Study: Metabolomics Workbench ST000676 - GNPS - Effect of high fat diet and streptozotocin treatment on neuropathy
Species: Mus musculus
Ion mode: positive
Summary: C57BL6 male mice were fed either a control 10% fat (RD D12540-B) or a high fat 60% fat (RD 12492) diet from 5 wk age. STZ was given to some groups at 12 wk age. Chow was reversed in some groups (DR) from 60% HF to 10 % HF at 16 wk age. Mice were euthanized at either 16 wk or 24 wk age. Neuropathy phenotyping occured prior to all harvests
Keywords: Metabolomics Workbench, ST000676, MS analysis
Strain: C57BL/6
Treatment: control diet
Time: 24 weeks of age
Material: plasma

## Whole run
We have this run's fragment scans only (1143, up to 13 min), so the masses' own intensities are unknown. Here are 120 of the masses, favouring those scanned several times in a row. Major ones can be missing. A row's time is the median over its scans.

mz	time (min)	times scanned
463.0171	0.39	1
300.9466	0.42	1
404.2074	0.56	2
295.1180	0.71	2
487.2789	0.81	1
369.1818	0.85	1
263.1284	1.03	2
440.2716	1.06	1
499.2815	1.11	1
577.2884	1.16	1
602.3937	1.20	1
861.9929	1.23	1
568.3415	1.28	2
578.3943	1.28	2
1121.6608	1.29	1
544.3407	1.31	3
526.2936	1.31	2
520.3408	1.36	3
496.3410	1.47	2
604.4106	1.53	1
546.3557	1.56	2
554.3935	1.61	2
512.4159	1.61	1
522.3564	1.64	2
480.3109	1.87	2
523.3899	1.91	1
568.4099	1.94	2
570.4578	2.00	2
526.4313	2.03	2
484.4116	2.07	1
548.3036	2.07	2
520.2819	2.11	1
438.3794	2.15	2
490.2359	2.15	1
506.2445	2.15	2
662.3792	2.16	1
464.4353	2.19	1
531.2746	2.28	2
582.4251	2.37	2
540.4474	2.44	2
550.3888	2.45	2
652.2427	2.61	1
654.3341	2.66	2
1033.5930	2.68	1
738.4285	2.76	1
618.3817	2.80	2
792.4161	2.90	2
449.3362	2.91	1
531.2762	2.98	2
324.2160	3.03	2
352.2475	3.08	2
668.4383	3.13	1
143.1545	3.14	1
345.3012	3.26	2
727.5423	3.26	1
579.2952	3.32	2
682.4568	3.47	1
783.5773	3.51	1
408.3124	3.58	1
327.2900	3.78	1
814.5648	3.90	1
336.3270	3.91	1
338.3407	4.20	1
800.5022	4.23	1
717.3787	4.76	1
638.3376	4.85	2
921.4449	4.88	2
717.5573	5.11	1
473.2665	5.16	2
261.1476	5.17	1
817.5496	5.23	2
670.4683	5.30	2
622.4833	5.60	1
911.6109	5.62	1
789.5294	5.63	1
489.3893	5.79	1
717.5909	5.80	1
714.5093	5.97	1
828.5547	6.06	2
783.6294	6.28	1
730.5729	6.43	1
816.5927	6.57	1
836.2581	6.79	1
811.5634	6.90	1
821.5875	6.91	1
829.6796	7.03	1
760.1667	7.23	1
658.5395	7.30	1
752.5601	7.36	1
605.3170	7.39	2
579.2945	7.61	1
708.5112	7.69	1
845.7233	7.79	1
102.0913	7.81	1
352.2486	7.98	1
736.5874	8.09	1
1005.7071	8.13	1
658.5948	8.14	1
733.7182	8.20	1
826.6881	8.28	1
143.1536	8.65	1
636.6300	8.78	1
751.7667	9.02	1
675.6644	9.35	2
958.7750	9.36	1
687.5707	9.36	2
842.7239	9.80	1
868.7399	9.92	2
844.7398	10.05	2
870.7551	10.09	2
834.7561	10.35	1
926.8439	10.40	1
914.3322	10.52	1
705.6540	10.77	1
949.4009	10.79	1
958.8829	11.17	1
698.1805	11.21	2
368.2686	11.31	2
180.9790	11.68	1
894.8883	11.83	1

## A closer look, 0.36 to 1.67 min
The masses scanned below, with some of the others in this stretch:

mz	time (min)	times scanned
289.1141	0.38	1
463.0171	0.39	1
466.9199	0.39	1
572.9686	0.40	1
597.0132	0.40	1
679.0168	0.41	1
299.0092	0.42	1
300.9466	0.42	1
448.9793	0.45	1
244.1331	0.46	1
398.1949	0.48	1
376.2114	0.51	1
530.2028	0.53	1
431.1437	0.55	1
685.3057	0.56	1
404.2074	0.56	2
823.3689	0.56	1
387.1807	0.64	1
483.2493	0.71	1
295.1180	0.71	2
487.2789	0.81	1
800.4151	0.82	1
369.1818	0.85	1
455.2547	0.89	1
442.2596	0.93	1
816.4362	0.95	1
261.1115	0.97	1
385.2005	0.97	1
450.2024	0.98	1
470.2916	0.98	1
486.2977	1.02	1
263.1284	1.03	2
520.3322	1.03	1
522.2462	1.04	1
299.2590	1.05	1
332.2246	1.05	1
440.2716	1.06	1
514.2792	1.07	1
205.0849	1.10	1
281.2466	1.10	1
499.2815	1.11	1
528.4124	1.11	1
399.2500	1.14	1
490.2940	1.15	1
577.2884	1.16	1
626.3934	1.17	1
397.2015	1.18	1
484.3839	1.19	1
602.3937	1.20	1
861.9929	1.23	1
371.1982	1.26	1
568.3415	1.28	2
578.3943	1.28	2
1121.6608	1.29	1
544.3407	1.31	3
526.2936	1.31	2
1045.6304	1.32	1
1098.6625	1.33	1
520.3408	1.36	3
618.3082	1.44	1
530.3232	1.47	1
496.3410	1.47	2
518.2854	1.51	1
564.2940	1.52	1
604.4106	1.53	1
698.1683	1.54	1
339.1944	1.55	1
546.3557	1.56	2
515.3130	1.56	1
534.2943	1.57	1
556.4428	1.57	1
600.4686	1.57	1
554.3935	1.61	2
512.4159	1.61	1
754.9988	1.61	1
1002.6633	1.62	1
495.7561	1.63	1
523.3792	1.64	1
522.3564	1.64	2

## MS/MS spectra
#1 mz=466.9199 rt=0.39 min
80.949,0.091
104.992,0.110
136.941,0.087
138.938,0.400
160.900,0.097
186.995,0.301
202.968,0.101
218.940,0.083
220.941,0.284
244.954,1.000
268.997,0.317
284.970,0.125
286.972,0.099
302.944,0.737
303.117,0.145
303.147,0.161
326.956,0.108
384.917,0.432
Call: Reads as inorganic or metal-containing ion. Confidence 0.65.

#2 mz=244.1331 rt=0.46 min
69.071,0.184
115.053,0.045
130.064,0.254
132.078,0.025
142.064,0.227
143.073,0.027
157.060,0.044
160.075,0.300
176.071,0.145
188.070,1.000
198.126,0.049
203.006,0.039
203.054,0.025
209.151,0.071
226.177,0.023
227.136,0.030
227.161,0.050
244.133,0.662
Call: Ion C15H18NO2+, likely [M+H]+ of C15H17NO2; structure open. Confidence 0.97. Likely class: Indoles and derivatives.
Peaks: 130.064: C9H8N+ loss of C6H10O2; 142.064: C10H8N+ loss of C5H10O2; 160.075: C10H10NO+ loss of C5H8O; 176.071: C10H10NO2+ loss of C5H8; 188.070: C11H10NO2+ loss of C4H8; 198.126: C14H16N+ loss of CH2O2; 244.133: C15H18NO2+ precursor
Structure candidates for C15H17NO2 [M+H]+, most likely first: 0.10 Monaprenylindole A, CC(C)=CCc1ccc2c(CC(=O)O)c[nH]c2c1; 0.06 CC(C)=CCOC(=O)Cc1c[nH]c2ccccc12 (in silico); 0.84 other

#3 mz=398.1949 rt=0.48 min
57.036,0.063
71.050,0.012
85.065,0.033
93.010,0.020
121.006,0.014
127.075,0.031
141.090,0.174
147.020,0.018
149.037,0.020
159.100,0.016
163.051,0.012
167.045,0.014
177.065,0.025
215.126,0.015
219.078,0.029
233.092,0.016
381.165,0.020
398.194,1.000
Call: Composition C21H29NNaO5+; not identified further. This ion alone may not settle the call. Confidence 0.96.
Peaks: 85.065: C5H9O+; 127.075: C7H11O2+; 141.090: C8H13O2+; 219.078: C14H12NaO+ loss of C7H17NO4; 381.165: C21H26NaO5+ loss of NH3; 398.194: C21H29NNaO5+ precursor

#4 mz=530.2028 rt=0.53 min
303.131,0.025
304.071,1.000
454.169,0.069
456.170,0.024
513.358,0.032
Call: Formula candidates: C27H32NO10+ 0.53.

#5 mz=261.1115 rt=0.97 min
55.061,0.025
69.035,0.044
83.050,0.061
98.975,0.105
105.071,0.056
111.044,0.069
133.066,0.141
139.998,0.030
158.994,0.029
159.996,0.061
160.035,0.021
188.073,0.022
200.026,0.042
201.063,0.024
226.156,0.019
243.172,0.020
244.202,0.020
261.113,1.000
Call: Composition C15H17O4+; not identified further. This scan alone may not settle the call.

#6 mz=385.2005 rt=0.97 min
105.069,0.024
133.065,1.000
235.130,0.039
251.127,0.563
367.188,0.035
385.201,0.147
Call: Ion C23H29O5+, likely [M+H]+ of C23H28O5; structure open. Confidence 0.86.
Peaks: 133.065: C9H9O+; 251.127: C14H19O4+ loss of C9H10O; 385.201: C23H29O5+ precursor

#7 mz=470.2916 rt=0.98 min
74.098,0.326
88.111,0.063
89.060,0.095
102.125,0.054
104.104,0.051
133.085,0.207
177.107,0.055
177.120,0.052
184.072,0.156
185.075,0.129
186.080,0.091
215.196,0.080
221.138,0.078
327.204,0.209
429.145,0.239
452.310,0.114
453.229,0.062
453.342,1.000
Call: Small ions: 89.060 C4H9O2+, 88.111 C5H14N+.

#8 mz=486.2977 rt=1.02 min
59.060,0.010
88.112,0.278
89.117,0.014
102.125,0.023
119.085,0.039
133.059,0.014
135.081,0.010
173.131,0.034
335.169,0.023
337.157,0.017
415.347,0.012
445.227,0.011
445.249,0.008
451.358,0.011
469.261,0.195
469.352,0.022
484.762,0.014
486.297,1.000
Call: Small ions: 119.085 C9H11+, 88.112 C5H14N+.

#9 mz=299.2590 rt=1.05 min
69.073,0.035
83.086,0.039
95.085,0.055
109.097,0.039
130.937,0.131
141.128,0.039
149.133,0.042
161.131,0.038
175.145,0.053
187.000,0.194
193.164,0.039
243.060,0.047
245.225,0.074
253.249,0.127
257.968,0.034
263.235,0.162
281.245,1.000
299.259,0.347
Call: Composition C18H35O3+; not identified further. This scan alone may not settle the call.

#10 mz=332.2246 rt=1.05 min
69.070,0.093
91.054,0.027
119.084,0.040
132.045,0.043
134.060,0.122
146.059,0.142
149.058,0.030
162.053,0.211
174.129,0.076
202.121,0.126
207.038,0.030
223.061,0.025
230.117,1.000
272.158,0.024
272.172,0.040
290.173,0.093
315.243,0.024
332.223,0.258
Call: Formula candidates: C20H30NO3+ 0.25. Small ions: 69.070 C5H9+.

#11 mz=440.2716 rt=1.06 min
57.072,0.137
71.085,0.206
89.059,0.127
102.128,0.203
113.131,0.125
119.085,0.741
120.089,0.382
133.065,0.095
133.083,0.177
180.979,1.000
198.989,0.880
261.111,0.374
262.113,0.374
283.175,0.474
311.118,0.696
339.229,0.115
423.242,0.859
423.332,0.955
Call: Mass differences fit NH3 to 423.242. Small ions: 119.085 C9H11+, 102.128 C6H16N+, 89.059 C4H9O2+, 71.085 C5H11+.

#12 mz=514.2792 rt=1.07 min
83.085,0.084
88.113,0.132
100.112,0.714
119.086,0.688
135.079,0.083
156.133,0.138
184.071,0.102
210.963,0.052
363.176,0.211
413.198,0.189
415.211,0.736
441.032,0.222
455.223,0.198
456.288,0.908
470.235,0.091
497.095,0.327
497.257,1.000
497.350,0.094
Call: Small ions: 119.086 C9H11+, 100.112 C6H14N+, 88.113 C5H14N+, 83.085 C6H11+.

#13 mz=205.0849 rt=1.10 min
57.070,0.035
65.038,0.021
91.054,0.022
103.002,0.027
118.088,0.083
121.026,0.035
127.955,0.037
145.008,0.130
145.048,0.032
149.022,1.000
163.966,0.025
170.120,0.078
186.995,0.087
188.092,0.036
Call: [M+H-H2O]+ of C12H14O4; a weak lead is Monobutyl phthalate, CCCCOC(=O)c1ccccc1C(=O)O or something close to it. This scan alone may not settle the call. Confidence 0.57.
Peaks: 149.022: C8H5O3+ loss of C4H8
Structure candidates for C12H14O4 [M+H-H2O]+, most likely first: 0.41 Monobutyl phthalate, CCCCOC(=O)c1ccccc1C(=O)O; 0.59 other

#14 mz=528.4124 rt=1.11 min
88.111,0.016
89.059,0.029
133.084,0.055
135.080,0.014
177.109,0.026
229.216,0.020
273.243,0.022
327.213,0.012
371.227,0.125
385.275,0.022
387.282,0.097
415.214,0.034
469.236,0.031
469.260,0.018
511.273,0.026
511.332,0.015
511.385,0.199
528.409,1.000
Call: [M+NH4]+ of C26H54O9; a weak lead is CCCCCCCCCCOCCOCCOCCOCCOCCOCCOCCOCCO or something close to it. Confidence 0.54. Likely class: Organooxygen compounds.
Peaks: 89.059: C4H9O2+; 135.080: C9H11O+; 229.216: C14H29O2+; 273.243: C16H33O3+; 371.227: C16H35O9+ loss of C10H23N; 511.385: C26H55O9+ loss of NH3; 528.409: C26H58NO9+ precursor

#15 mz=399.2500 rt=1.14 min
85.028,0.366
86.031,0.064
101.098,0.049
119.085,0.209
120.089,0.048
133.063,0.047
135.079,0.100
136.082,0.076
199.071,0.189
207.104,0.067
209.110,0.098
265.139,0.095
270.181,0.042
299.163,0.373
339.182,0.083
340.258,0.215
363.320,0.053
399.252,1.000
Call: Composition C18H40O7P+; not identified further. This scan alone may not settle the call.

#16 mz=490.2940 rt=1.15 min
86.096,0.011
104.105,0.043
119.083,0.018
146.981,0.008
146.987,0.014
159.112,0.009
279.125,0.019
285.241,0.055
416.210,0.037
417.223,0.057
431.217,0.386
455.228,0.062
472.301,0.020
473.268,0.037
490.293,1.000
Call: Tentatively the lipid LPC 14:0 (C22H46NO7P, [M+Na]+). Confidence 0.50.
Peaks: 285.241: C17H33O3+; 431.217: C19H37NaO7P+ loss of C3H9N; 490.293: C22H46NNaO7P+ precursor

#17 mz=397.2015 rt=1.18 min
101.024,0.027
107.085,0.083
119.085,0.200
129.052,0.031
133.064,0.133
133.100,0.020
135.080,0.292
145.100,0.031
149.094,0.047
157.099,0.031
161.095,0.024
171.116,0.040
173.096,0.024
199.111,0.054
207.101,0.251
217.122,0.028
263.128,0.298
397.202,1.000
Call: Ion formula probably C24H29O5+. Confidence 0.58.
Peaks: 101.024: C4H5O3+; 107.085: C8H11+; 119.085: C9H11+; 133.064: C9H9O+; 135.080: C9H11O+; 161.095: C11H13O+; 171.116: C13H15+; 173.096: C12H13O+; 199.111: C14H15O+ loss of C10H14O4; 207.101: C12H15O3+ loss of C12H14O2; 217.122: C14H17O2+ loss of C10H12O3; 263.128: C15H19O4+ loss of C9H10O; 397.202: C24H29O5+ precursor
Structure candidates for C24H30O6 [M+H-H2O]+, most likely first: 0.10 Dimethyldibenzylidene sorbitol, Cc1ccc(C2OC3COC(c4ccc(C)c(C)c4)OC3C(C(O)CO)O2)cc1C; 0.03 Cc1cc(C)cc(C2OC3COC(c4cc(C)cc(C)c4)OC3C(C(O)CO)O2)c1; 0.87 other

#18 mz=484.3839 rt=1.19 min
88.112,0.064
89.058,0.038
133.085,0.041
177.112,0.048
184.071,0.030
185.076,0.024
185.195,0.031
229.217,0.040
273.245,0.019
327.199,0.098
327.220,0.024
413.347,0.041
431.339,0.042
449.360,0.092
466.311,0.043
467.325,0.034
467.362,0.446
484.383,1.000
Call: Composition C24H54NO8+; not identified further. This scan alone may not settle the call.

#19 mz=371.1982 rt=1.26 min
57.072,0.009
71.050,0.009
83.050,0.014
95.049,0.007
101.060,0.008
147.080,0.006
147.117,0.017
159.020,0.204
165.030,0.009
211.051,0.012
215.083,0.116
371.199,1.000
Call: Reads as metal adduct ion. Confidence 0.51.

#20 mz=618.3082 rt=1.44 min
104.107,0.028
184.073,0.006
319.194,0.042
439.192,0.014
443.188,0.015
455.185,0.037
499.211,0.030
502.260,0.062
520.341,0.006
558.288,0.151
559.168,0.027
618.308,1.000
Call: Mass differences fit C2H4O2 to 558.288. Small ions: 104.107 C5H14NO+.

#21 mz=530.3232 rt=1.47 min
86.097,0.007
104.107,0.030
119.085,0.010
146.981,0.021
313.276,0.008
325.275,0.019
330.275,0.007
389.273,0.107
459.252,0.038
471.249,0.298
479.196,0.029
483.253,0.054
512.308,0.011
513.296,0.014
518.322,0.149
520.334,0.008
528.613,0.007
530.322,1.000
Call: Ion formula probably C25H50NNaO7P+. Confidence 0.65. Likely class: Glycerophospholipids.
Peaks: 104.107: C5H14NO+; 146.981: C2H5NaO4P+; 325.275: C20H37O3+; 471.249: C22H41NaO7P+ loss of C3H9N; 513.296: C25H47NaO7P+ loss of NH3; 530.322: C25H50NNaO7P+ precursor

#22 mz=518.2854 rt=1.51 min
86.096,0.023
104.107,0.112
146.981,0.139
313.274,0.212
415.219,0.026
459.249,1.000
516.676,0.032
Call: Formula candidates: C23H46NNaO8P+ 0.32. Small ions: 104.107 C5H14NO+.

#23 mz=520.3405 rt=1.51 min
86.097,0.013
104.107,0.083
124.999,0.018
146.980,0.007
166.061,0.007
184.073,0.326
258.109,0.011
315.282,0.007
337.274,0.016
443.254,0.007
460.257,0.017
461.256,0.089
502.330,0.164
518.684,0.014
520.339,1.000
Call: Composition C26H51NO7P+; not identified further. Confidence 1.00. Likely class: Glycerophospholipids.
Peaks: 86.097: C5H12N+; 104.107: C5H14NO+; 124.999: C2H6O4P+; 184.073: C5H15NO4P+; 337.274: C21H37O3+ loss of C5H14NO4P; 502.330: C26H49NO6P+ loss of H2O; 520.339: C26H51NO7P+ precursor

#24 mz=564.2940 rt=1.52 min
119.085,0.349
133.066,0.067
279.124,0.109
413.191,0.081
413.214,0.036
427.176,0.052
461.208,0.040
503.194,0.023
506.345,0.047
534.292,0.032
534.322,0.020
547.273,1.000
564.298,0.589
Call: Ion formula probably C33H42NO7+. This scan alone may not settle the call.

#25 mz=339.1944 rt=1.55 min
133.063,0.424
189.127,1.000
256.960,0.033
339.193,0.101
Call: Ion formula probably C22H27O3+. This scan alone may not settle the call. Confidence 0.84.
Peaks: 189.127: C13H17O+ loss of C9H10O2; 339.193: C22H27O3+ precursor

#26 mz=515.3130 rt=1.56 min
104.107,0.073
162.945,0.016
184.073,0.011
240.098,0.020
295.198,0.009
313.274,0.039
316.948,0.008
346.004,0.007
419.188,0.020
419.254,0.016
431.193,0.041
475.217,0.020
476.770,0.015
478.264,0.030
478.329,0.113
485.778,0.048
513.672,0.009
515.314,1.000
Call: Small ions: 104.107 C5H14NO+.

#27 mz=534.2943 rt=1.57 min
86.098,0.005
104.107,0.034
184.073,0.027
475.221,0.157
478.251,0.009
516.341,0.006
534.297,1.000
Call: Ion C24H50KNO7P+, likely [M+K]+ of C24H50NO7P; structure open. Confidence 0.83. Likely class: Glycerophospholipids.
Peaks: 104.107: C5H14NO+; 475.221: C21H41KO7P+ loss of C3H9N; 534.297: C24H50KNO7P+ precursor

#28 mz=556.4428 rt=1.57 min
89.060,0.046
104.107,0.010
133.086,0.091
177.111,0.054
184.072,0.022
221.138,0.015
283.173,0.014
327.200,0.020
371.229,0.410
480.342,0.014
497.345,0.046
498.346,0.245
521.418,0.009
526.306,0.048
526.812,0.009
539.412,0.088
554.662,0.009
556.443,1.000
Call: [M+NH4]+ of C28H58O9; probably Octaethylene glycol monododecyl ether, CCCCCCCCCCCCOCCOCCOCCOCCOCCOCCOCCOCCO or a near isomer. Confidence 0.72. Likely class: Organooxygen compounds.
Peaks: 89.060: C4H9O2+; 133.086: C6H13O3+; 177.111: C8H17O4+; 327.200: C14H31O8+; 371.229: C16H35O9+ loss of C12H27N; 539.412: C28H59O9+ loss of NH3; 556.443: C28H62NO9+ precursor

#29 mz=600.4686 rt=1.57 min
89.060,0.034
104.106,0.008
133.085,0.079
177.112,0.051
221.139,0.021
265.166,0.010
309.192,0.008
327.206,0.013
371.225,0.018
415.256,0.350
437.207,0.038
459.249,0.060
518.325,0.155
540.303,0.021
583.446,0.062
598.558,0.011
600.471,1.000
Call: [M+NH4]+ of C30H62O10; a weak lead is Polidocanol, CCCCCCCCCCCCOCCOCCOCCOCCOCCOCCOCCOCCOCCO or something close to it. Confidence 0.66. Likely class: Organooxygen compounds.
Peaks: 89.060: C4H9O2+; 133.085: C6H13O3+; 177.112: C8H17O4+; 371.225: C16H35O9+; 415.256: C18H39O10+ loss of C12H27N; 600.471: C30H66NO10+ precursor

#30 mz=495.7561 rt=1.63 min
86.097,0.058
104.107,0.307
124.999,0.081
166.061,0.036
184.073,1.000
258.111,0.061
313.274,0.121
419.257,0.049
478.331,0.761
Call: Small ions: 104.107 C5H14NO+, 86.097 C5H12N+.

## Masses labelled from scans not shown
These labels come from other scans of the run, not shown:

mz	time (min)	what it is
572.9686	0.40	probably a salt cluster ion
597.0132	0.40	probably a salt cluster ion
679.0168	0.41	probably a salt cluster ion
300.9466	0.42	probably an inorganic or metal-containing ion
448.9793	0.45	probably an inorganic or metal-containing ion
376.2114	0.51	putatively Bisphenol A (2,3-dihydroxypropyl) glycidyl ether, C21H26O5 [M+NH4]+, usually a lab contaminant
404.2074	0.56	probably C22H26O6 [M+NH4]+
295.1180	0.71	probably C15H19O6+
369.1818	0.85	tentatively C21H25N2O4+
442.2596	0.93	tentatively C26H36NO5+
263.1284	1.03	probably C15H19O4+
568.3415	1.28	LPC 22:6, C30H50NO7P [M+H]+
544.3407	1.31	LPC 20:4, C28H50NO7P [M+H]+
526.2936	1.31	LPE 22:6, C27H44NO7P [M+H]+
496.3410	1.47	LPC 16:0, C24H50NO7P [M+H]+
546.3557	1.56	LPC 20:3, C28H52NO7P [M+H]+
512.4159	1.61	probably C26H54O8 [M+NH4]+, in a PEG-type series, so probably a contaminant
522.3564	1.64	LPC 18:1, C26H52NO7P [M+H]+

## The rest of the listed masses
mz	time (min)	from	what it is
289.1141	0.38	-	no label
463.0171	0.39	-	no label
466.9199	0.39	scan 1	probably an inorganic or metal-containing ion
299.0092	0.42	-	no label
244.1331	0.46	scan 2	probably C15H17NO2 [M+H]+
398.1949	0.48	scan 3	probably C21H29NNaO5+
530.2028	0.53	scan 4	no label
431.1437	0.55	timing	probably [M+2Na-H]+ of the molecule that gives 404.2074 (C22H26O6)
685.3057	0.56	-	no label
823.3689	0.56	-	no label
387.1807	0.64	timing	probably [M+H]+ of the molecule that gives 404.2074 (C22H26O6)
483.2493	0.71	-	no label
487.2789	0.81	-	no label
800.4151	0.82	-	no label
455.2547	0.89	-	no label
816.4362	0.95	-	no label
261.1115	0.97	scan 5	probably C15H17O4+
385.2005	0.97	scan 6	probably C23H28O5 [M+H]+
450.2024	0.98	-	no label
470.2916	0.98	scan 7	no label
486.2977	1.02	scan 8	no label
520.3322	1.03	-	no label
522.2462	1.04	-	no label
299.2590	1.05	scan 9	probably C18H35O3+
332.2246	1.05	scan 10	no label
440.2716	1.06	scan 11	no label
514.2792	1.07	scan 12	no label
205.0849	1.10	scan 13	tentatively Monobutyl phthalate or an isomer, C12H14O4 [M+H-H2O]+, usually a lab contaminant
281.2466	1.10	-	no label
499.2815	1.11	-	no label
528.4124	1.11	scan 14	tentatively CCCCCCCCCCOCCOCCOCCOCCOCCOCCOCCOCCO or an isomer, C26H54O9 [M+NH4]+, usually a lab contaminant
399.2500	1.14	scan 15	probably C18H40O7P+
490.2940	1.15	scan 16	tentatively LPC 14:0, C22H46NO7P [M+Na]+
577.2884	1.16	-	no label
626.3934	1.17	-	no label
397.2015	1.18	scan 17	tentatively C24H29O5+
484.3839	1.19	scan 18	probably C24H54NO8+
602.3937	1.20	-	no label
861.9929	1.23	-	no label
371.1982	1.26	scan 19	probably a metal adduct ion
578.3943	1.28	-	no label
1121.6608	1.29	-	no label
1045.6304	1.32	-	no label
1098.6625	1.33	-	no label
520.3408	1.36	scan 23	C26H51NO7P+
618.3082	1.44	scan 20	no label
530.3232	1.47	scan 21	tentatively C25H50NNaO7P+
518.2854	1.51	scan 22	no label
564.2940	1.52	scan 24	tentatively C33H42NO7+
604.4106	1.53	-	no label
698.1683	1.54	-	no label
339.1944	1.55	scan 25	tentatively C22H27O3+
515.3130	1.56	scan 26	no label
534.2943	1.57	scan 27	probably C24H50NO7P [M+K]+
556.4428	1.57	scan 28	likely Octaethylene glycol monododecyl ether or an isomer, C28H58O9 [M+NH4]+, usually a lab contaminant
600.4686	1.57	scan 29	tentatively Polidocanol or an isomer, C30H62O10 [M+NH4]+, usually a lab contaminant
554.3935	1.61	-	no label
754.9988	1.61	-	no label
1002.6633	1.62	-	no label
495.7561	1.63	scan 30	no label
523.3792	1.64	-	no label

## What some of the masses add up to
- At 0.56 min, 3 masses probably come from one molecule, C22H26O6: 404.2074 [M+NH4]+, 387.1807 [M+H]+ and 431.1437 [M+2Na-H]+.